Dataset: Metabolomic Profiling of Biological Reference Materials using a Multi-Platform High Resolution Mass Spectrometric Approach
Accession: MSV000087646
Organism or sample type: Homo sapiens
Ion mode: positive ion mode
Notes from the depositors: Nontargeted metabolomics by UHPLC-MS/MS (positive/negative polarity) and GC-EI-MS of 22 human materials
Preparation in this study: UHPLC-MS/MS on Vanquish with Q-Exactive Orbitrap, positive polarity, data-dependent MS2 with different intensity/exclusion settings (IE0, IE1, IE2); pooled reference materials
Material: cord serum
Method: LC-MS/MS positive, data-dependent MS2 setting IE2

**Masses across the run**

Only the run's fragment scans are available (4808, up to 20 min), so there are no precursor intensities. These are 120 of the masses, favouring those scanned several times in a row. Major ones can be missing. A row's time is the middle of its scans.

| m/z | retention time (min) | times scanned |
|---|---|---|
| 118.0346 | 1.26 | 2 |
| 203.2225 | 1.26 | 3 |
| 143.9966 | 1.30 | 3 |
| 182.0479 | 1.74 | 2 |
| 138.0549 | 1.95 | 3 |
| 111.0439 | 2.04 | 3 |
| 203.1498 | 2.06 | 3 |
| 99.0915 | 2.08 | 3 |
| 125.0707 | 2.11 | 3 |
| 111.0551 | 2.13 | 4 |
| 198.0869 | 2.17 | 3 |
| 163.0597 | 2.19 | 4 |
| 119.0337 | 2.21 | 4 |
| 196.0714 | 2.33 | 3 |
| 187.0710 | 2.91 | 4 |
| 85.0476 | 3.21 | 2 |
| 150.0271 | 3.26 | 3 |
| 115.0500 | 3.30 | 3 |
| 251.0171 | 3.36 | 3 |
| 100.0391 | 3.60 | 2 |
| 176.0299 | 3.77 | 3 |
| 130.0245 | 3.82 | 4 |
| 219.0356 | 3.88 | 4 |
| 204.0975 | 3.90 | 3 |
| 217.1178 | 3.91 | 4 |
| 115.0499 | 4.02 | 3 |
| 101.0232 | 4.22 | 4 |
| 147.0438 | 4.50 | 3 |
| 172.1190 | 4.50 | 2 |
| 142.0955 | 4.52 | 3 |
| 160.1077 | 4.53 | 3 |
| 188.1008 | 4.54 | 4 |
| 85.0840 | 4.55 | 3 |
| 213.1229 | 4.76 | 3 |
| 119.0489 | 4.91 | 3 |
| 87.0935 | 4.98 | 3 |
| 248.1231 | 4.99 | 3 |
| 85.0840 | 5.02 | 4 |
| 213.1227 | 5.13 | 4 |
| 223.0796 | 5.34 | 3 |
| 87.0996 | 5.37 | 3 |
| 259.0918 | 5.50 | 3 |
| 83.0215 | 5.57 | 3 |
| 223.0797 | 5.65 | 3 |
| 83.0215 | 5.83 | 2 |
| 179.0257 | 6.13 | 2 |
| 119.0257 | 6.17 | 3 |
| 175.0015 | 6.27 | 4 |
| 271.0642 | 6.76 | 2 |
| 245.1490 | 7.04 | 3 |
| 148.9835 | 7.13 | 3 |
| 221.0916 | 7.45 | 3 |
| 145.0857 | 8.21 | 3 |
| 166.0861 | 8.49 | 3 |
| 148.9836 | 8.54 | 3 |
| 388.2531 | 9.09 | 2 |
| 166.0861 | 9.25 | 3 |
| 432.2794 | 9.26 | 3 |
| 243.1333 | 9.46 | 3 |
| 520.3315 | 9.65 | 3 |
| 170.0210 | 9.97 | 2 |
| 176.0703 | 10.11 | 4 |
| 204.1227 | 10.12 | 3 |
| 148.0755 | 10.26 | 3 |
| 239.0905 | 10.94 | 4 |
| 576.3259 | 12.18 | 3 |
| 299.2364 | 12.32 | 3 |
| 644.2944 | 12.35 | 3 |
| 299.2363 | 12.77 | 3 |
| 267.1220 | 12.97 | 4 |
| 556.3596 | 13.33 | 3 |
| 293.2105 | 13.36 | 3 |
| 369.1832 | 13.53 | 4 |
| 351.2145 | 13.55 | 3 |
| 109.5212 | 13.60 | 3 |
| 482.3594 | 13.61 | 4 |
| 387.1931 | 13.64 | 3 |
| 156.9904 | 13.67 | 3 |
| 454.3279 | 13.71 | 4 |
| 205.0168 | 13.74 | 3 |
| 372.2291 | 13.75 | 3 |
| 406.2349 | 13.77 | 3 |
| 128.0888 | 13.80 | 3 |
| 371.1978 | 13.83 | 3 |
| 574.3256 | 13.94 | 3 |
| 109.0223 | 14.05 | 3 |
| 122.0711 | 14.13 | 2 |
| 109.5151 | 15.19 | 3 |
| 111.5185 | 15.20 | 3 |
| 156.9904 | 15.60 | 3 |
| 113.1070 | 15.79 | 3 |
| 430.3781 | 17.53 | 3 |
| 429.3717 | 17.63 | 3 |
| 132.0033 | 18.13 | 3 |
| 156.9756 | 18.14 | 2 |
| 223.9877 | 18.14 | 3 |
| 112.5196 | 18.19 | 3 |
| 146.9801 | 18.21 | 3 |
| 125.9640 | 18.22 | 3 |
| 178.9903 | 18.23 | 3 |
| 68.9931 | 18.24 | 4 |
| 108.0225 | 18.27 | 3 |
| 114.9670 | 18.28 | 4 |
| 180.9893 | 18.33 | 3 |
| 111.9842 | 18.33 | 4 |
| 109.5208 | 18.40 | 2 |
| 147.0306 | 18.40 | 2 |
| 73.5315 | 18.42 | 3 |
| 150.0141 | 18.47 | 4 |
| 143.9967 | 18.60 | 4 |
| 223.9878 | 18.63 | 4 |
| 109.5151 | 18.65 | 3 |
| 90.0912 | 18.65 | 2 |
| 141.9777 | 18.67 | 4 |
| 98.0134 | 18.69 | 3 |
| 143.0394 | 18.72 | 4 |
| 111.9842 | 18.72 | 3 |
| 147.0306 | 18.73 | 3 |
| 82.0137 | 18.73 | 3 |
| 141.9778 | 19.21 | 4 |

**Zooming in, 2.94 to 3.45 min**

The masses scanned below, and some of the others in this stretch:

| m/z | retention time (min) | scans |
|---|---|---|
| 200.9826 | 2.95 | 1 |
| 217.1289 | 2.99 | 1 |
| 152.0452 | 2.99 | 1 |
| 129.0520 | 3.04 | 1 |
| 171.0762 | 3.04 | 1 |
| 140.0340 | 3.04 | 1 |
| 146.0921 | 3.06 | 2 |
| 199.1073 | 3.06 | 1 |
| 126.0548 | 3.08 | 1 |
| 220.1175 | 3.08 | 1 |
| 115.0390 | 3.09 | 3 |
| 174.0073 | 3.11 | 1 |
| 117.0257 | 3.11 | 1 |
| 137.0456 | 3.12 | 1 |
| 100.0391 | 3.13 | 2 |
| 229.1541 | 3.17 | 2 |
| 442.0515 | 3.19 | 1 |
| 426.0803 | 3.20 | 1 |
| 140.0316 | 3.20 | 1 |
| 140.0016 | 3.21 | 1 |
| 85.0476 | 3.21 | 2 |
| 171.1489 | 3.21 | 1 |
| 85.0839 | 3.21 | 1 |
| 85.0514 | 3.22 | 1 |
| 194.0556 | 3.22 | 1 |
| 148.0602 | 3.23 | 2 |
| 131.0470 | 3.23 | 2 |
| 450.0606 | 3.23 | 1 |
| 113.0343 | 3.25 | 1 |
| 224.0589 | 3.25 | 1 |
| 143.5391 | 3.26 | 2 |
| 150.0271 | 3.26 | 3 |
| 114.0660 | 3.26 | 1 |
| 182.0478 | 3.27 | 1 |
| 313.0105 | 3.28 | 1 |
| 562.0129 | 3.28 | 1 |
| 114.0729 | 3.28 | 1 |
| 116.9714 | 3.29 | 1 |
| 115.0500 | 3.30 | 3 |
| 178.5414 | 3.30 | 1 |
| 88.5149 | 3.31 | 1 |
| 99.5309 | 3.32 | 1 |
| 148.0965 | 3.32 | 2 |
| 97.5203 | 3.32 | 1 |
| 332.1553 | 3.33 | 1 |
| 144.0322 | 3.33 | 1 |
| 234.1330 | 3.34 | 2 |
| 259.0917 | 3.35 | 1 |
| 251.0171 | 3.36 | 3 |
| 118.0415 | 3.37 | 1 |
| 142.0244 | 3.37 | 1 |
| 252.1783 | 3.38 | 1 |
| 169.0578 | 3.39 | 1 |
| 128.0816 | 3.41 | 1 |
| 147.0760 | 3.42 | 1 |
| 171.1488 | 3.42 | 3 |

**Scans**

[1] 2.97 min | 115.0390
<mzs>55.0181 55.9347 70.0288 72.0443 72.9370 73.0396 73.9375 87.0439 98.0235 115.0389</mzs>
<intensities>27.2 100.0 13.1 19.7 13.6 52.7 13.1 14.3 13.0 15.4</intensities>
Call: Likely formula C5H6O3 ([M+H]+, ion C5H7O3+). Much of the strong signal is not assigned to this ion.

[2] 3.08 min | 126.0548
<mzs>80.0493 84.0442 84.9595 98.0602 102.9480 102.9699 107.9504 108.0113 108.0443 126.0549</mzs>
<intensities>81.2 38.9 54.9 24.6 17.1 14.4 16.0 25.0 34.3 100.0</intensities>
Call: Ion formula C6H8NO2+; adduct and structure open.
Assigned peaks: 80.0493 C5H6N+ loss of CH2O2 | 84.0442 C4H6NO+ loss of C2H2O | 98.0602 C5H8NO+ loss of CO | 108.0443 C6H6NO+ loss of H2O | 126.0549 precursor

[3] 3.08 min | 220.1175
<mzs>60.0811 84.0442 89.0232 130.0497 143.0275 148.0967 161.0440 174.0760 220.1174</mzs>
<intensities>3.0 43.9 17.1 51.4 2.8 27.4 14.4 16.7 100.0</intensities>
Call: Likely formula C9H18NO5 ([M]+, ion C9H18NO5+).
Assigned peaks: 60.0811 C3H10N+ | 84.0442 C4H6NO+ | 89.0232 C3H5O3+ | 130.0497 C5H8NO3+ loss of C4H10O2 | 148.0967 C6H14NO3+ loss of C3H4O2 | 161.0440 C6H9O5+ loss of C3H9N | 174.0760 C7H12NO4+ loss of C2H6O | 220.1174 precursor
Candidates for C9H18NO5 [M]+, with the chance of each: CC(OC(=O)OCC[N+](C)(C)C)C(=O)O (in silico) 18% | other 82%

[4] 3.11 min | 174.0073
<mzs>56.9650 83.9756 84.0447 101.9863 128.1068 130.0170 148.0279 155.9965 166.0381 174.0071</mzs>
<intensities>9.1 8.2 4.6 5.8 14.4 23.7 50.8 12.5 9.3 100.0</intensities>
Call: Reads as calcium adduct ion (CaC4H8NO4+).

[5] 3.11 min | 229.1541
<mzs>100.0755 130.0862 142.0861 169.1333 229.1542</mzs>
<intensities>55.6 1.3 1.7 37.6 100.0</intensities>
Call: Ion formula C11H21N2O3+; adduct and structure open.
Assigned peaks: 100.0755 C5H10NO+ | 169.1333 C9H17N2O+ loss of C2H4O2 | 229.1542 precursor
Candidates, with the chance of each: Tmap, CC(C(=O)N1CCCC1C(=O)[O-])[N+](C)(C)C as [M]+ 9% | C[N+](C)(C)CC(=O)N1CCCC1CC(=O)O as [M]+ (in silico) 6% | other 85%

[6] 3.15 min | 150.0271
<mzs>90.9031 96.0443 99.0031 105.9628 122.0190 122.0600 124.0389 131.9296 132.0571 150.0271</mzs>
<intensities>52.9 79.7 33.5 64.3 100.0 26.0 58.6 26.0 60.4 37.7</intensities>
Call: Ion formula C4H5N3NaO2+; adduct and structure open. Another ion of the same compound would help confirm this.

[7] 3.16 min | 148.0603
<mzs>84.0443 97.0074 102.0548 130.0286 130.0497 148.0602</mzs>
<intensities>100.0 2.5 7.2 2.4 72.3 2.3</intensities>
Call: Best structure, with high confidence: glutamic acid, NC(CCC(=O)O)C(=O)O (C5H9NO4, [M+H]+). Likely class: Carboxylic acids and derivatives.
Assigned peaks: 84.0443 C4H6NO+ loss of CH2O2 + H2O | 102.0548 C4H8NO2+ loss of CH2O2 | 130.0497 C5H8NO3+ loss of H2O | 148.0602 precursor
Candidates for C5H9NO4 [M+H]+, with the chance of each: glutamic acid, NC(CCC(=O)O)C(=O)O 91% | other 9%

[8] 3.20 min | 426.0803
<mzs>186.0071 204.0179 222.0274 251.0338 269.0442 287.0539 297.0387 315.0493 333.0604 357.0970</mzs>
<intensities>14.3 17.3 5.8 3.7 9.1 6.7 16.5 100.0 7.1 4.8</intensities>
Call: Reads as metal adduct ion.

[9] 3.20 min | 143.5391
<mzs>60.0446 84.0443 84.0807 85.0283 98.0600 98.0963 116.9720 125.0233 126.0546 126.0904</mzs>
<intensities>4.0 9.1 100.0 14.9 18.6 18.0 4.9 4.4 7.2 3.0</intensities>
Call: No confident formula. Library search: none.

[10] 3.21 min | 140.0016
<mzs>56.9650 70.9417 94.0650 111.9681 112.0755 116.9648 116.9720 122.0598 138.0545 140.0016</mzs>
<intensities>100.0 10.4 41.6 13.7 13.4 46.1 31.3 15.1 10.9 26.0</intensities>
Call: Reads as inorganic or metal-containing ion.

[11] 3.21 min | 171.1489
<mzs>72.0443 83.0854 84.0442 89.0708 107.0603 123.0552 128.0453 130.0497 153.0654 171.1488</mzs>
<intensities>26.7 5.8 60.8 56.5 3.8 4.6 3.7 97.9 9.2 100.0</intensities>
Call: Likely formula C9H18N2O ([M+H]+, ion C9H19N2O+). This scan alone may not settle the call.
Assigned peaks: 72.0443 C3H6NO+ loss of C6H13N | 83.0854 C6H11+ loss of C3H8N2O | 84.0442 C4H6NO+ loss of C5H13N | 89.0708 C3H9N2O+ loss of C6H10 | 171.1488 precursor

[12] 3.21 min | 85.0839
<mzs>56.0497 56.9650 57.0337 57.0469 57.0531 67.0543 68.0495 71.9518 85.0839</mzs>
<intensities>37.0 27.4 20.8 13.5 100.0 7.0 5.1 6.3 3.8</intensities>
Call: Ion formula C5H10N+; adduct and structure open. What was isolated is the M+1 isotope of that ion.

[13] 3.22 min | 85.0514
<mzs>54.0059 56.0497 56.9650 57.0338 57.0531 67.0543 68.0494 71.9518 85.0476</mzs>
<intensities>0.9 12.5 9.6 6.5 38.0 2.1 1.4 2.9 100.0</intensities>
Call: Low-mass fragments fit 57.0338 C3H5O+, 56.0497 C3H6N+. No confident formula. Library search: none.

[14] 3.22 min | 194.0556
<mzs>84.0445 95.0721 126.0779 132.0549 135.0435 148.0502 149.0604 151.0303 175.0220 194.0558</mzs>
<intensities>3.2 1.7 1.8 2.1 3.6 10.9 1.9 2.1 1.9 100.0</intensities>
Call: Likely formula C8H7N3O3 ([M+H]+, ion C8H8N3O3+).
Assigned peaks: 84.0445 C4H6NO+ | 132.0549 C7H6N3+ loss of CH2O3 | 148.0502 C7H6N3O+ loss of CH2O2 | 194.0558 precursor
Candidates for C8H7N3O3 [M+H]+, with the chance of each: 7-amino-5-hydroxy-1,4-dihydroquinoxaline-2,3-dione, Nc1cc(O)c2[nH]c(=O)c(=O)[nH]c2c1 46% | 5-hydroxy-7-methyl-1H-pyrido[2,3-b]pyrazine-2,3-dione, Cc1cc2[nH]c(=O)c(=O)nc-2n(O)c1 5% | other 49%

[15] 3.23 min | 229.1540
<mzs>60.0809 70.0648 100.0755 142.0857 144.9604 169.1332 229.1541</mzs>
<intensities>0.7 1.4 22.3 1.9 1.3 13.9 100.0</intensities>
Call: Ion formula C11H21N2O3+; adduct and structure open.
Assigned peaks: 70.0648 C4H8N+ | 100.0755 C5H10NO+ | 142.0857 C7H12NO2+ loss of C4H9NO | 169.1332 C9H17N2O+ loss of C2H4O2 | 229.1541 precursor
Candidates, with the chance of each: Tmap, CC(C(=O)N1CCCC1C(=O)[O-])[N+](C)(C)C as [M]+ 9% | C[N+](C)(C)CC(=O)N1CCCC1CC(=O)O as [M]+ (in silico) 6% | other 85%

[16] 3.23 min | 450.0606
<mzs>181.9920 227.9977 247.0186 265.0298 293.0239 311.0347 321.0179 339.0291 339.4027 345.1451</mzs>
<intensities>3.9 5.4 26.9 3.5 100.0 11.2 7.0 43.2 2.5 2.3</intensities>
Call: Candidate ion formulas, none certain: C17H21ClNO9S+ 0.13. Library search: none.

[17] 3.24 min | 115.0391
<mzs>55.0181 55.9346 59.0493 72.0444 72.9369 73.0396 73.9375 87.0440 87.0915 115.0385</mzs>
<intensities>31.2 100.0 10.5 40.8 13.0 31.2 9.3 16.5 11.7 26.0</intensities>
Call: Likely formula C5H6O3 ([M+H]+, ion C5H7O3+). Much of the strong signal is not assigned to this ion.

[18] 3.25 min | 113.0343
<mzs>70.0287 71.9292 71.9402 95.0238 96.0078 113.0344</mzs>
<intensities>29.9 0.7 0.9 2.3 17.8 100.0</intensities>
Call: [M+H]+ of C4H4N2O2, probably Uracil, O=c1cc[nH]c(=O)[nH]1. Likely class: Diazines.
Assigned peaks: 70.0287 C3H4NO+ loss of HNCO | 95.0238 C4H3N2O+ loss of H2O | 96.0078 C4H2NO2+ loss of NH3 | 113.0344 precursor
Candidates for C4H4N2O2 [M+H]+, with the chance of each: Uracil, O=c1cc[nH]c(=O)[nH]1 80% | other 20%

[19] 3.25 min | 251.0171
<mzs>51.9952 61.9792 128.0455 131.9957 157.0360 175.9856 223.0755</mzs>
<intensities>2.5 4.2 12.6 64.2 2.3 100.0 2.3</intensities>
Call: Neutral losses: C2H5NO2 to 175.9856. Candidate ion formulas, none certain: C5H8N4O6P+ 0.36; C6H8ClN4O5+ 0.16. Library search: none.

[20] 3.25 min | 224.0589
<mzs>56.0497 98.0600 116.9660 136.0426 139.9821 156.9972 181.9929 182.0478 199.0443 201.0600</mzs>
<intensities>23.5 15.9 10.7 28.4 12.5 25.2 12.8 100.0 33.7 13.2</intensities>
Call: Ion formula probably C7H14NO5S+. Another ion of the same compound would help confirm this.
Assigned peaks: 56.0497 C3H6N+ | 98.0600 C5H8NO+ | 136.0426 C4H10NO2S+ loss of C3H4O3 | 182.0478 C5H12NO4S+ loss of C2H2O

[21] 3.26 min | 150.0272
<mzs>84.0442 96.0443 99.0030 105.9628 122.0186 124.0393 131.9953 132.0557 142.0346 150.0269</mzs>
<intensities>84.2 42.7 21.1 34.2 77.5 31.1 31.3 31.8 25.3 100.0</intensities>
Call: Ion formula C4H5N3NaO2+; adduct and structure open. Another ion of the same compound would help confirm this.

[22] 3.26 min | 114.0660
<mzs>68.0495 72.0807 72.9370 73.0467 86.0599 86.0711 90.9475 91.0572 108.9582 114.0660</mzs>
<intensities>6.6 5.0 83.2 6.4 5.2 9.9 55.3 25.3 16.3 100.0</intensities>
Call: Ion formula C4H8N3O+; adduct and structure open. This scan alone may not settle the call. Much of the strong signal is not assigned to this ion.

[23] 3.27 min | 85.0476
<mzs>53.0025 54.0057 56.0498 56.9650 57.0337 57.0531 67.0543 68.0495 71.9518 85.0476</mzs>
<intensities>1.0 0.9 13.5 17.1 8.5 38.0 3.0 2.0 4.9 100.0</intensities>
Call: Ion formula C4H6NO+; adduct and structure open. What was isolated is the M+1 isotope of that ion.

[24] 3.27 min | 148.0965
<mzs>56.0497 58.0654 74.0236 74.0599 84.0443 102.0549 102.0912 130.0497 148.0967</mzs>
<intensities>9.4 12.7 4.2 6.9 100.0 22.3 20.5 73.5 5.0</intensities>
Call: Ion formula C6H14NO3+; adduct and structure open. Likely class: Carboxylic acids and derivatives.
Assigned peaks: 56.0497 C3H6N+ loss of C3H8O3 | 58.0654 C3H8N+ loss of C3H6O3 | 74.0236 C2H4NO2+ loss of C4H10O | 74.0599 C3H8NO+ loss of C3H6O2 | 84.0443 C4H6NO+ | 102.0549 C4H8NO2+ loss of C2H6O | 102.0912 C5H12NO+ loss of CH2O2 | 148.0967 precursor

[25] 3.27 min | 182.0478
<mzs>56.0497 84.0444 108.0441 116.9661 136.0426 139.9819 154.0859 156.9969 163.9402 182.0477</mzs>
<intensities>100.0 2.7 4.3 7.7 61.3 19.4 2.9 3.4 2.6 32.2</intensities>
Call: Ion formula C5H12NO4S+; adduct and structure open. Possibly formed in the source.
Assigned peaks: 56.0497 C3H6N+ | 136.0426 C4H10NO2S+ loss of CH2O2 | 182.0477 precursor

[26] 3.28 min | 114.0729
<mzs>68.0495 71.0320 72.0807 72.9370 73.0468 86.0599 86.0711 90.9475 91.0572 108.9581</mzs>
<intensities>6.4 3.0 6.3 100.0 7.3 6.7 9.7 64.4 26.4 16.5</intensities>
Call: No confident formula. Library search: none.

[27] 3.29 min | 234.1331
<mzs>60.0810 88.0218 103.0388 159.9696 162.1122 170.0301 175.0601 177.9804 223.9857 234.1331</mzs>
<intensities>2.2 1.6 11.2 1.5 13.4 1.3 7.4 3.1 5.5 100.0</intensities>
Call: Likely formula C10H19NO5 ([M+H]+, ion C10H20NO5+).
Assigned peaks: 60.0810 C3H10N+ | 103.0388 C4H7O3+ | 162.1122 C7H16NO3+ loss of C3H4O2 | 175.0601 C7H11O5+ loss of C3H9N | 234.1331 precursor
Candidates for C10H19NO5 [M+H]+, with the chance of each: CC(O)C(=O)OC(CC(=O)[O-])C[N+](C)(C)C (in silico) 16% | Hydroxypropionylcarnitine, C[N+](C)(C)CC(CC(=O)[O-])OC(=O)CCO 6% | other 78%

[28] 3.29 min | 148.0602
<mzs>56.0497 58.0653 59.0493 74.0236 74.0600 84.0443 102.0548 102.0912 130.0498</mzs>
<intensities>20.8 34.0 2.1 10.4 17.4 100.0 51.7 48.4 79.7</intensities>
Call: [M+H]+ of C5H9NO4, probably glutamic acid, NC(CCC(=O)O)C(=O)O. Likely class: Carboxylic acids and derivatives.
Assigned peaks: 56.0497 C3H6N+ loss of C2H4O4 | 58.0653 C3H8N+ loss of C2H2O4 | 74.0236 C2H4NO2+ loss of C3H6O2 | 74.0600 C3H8NO+ loss of C2H2O3 | 84.0443 C4H6NO+ loss of CH2O2 + H2O | 102.0548 C4H8NO2+ loss of CH2O2 | 130.0498 C5H8NO3+ loss of H2O
Candidates for C5H9NO4 [M+H]+, with the chance of each: glutamic acid, NC(CCC(=O)O)C(=O)O 89% | other 11%

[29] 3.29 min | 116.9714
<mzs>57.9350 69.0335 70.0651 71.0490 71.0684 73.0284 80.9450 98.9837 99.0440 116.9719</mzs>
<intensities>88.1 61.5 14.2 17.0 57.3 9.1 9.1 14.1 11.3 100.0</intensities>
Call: Reads as inorganic or metal-containing ion. This scan alone may not settle the call.

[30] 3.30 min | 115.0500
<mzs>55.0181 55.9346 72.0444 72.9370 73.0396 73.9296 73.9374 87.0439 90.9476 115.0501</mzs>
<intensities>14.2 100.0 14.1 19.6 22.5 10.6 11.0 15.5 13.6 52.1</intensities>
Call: Likely formula C4H6N2O2 ([M+H]+, ion C4H7N2O2+).

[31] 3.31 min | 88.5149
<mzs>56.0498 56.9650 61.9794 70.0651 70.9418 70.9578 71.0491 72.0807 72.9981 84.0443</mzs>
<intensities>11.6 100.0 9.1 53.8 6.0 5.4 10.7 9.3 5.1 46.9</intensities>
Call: No confident formula. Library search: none.

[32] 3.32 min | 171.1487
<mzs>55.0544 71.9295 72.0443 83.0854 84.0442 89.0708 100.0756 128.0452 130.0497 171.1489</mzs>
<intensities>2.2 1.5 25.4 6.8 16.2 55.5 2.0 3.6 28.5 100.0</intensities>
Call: Tentatively 3-Cyclohexyl-1,1-dimethylurea, CN(C)C(=O)NC1CCCCC1 or a related isomer (C9H18N2O, [M+H]+).
Assigned peaks: 72.0443 C3H6NO+ loss of C6H13N | 83.0854 C6H11+ loss of C3H8N2O | 84.0442 C4H6NO+ loss of C5H13N | 89.0708 C3H9N2O+ loss of C6H10 | 171.1489 precursor
Candidates for C9H18N2O [M+H]+, with the chance of each: 3-Cyclohexyl-1,1-dimethylurea, CN(C)C(=O)NC1CCCCC1 32% | other 68%

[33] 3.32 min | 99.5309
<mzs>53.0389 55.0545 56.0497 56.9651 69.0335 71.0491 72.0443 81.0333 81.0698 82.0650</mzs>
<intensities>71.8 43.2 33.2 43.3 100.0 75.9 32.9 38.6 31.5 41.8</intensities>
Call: No confident formula. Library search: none.

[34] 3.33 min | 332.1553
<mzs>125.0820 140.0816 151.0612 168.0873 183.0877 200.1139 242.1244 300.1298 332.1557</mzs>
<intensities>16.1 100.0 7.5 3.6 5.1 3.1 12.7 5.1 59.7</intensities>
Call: Low-mass fragments fit 151.0612 C6H7N4O+, 140.0816 C6H10N3O+, 125.0820 C5H9N4+. Candidate ion formulas, none certain: C12H22N5O6+ 0.41. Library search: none.

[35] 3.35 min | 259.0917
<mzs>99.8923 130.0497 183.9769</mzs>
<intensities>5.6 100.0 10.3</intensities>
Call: Ion formula C10H15N2O6+; adduct and structure open. Likely class: Carboxylic acids and derivatives.
Assigned peaks: 130.0497 C5H8NO3+

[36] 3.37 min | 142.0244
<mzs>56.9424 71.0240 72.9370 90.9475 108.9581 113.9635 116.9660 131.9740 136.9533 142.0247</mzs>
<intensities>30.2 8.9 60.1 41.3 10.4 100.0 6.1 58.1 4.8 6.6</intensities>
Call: Reads as inorganic or metal-containing ion.

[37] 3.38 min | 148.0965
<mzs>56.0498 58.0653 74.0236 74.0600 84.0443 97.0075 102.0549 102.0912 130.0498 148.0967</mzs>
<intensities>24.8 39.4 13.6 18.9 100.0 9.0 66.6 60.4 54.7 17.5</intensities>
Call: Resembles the [M+H]+ spectrum of Glutamic acid gamma methyl ester (COC(=O)CCC(N)C(=O)O, m/z 162.0761); the precursor differs by +H2 -O. 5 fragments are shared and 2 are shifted. Likely C6H13NO3, observed as [M+H]+. The formula is firmer than the structure.
Assigned peaks: 56.0498 C3H6N+ loss of C3H8O3 | 84.0443 C4H6NO+ | 102.0549 C4H8NO2+ loss of C2H6O | 102.0912 C5H12NO+ loss of CH2O2 | 148.0967 precursor

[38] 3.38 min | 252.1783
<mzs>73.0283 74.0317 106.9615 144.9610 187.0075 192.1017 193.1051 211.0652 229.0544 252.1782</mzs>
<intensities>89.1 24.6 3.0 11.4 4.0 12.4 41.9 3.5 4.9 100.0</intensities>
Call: Ion formula probably C14H23N2O2+. What was isolated is the M+1 isotope of that ion.

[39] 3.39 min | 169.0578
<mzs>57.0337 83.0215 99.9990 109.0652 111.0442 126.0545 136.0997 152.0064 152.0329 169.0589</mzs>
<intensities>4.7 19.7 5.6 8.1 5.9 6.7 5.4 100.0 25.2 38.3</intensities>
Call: Ion formula C5H10N2NaO3+; adduct and structure open. Another ion of the same compound would help confirm this.

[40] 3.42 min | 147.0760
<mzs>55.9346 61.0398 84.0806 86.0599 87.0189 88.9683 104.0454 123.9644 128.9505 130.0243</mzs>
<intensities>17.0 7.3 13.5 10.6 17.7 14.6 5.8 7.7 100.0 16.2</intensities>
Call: Ion formula C5H11N2O3+; adduct and structure open. This scan alone may not settle the call. Much of the strong signal is not assigned to this ion.

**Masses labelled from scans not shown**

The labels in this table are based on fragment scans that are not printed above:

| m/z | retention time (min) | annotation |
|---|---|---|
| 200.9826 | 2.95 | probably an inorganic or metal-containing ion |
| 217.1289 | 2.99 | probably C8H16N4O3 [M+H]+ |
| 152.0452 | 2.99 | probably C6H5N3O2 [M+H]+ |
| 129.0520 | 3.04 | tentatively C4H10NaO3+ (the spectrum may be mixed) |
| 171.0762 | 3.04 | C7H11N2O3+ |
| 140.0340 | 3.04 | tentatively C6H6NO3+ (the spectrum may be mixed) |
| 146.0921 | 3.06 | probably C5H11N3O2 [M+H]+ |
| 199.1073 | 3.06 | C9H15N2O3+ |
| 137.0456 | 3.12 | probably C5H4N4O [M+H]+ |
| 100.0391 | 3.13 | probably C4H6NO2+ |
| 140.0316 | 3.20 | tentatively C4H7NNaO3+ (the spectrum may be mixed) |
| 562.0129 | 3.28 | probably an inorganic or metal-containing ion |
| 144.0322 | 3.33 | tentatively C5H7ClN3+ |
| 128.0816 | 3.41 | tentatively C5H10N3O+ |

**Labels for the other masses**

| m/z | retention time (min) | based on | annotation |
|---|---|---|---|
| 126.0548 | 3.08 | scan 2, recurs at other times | C6H8NO2+ (perhaps background, or a peak's tail) |
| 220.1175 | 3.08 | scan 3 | probably C9H18NO5 [M]+ |
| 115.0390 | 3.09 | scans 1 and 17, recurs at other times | probably C5H6O3 [M+H]+ (the spectrum may be mixed) (perhaps background, or a peak's tail) |
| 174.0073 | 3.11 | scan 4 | probably a calcium adduct ion |
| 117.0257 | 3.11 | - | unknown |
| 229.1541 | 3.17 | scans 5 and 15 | C11H21N2O3+ |
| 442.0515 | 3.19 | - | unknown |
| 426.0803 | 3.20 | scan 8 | probably a metal adduct ion |
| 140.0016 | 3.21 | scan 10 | probably an inorganic or metal-containing ion |
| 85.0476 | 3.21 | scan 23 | perhaps an isotope peak of C4H6NO+ |
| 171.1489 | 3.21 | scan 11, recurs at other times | probably C9H18N2O [M+H]+ (perhaps background, or a peak's tail) |
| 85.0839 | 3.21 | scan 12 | perhaps an isotope peak of C5H10N+ |
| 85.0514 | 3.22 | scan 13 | unknown |
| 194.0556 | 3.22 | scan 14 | probably C8H7N3O3 [M+H]+ |
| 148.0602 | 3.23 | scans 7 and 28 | glutamic acid, C5H9NO4 [M+H]+ |
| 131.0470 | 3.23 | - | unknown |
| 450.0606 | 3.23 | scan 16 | unknown |
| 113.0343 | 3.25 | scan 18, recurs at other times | likely Uracil, C4H4N2O2 [M+H]+ (perhaps background, or a peak's tail) |
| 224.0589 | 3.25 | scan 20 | tentatively C7H14NO5S+ |
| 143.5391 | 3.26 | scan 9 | unknown |
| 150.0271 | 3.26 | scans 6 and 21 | probably C4H5N3NaO2+ |
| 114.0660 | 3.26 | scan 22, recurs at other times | probably C4H8N3O+ (the spectrum may be mixed) (perhaps background, or a peak's tail) |
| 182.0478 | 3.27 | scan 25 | probably C5H12NO4S+ |
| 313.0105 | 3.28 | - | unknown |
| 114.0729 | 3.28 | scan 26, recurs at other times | unknown (perhaps background, or a peak's tail) |
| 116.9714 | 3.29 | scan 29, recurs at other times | probably an inorganic or metal-containing ion (perhaps background, or a peak's tail) |
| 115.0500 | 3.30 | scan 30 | probably C4H6N2O2 [M+H]+ |
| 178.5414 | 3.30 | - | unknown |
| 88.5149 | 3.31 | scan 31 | unknown |
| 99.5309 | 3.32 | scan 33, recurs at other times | unknown (perhaps background, or a peak's tail) |
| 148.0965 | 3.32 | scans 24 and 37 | probably C6H13NO3 [M+H]+ |
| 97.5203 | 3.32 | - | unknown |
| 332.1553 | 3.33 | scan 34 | unknown |
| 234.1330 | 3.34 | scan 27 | probably C10H19NO5 [M+H]+ |
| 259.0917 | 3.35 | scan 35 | C10H15N2O6+ |
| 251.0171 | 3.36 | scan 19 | unknown |
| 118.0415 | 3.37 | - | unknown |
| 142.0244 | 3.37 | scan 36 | probably an inorganic or metal-containing ion |
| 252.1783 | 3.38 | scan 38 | perhaps an isotope peak of C14H23N2O2+ |
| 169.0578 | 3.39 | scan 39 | probably C5H10N2NaO3+ |
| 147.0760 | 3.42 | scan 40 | probably C5H11N2O3+ (the spectrum may be mixed) |
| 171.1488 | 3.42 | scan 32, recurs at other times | tentatively 3-Cyclohexyl-1,1-dimethylurea or an isomer, C9H18N2O [M+H]+ (perhaps background, or a peak's tail) |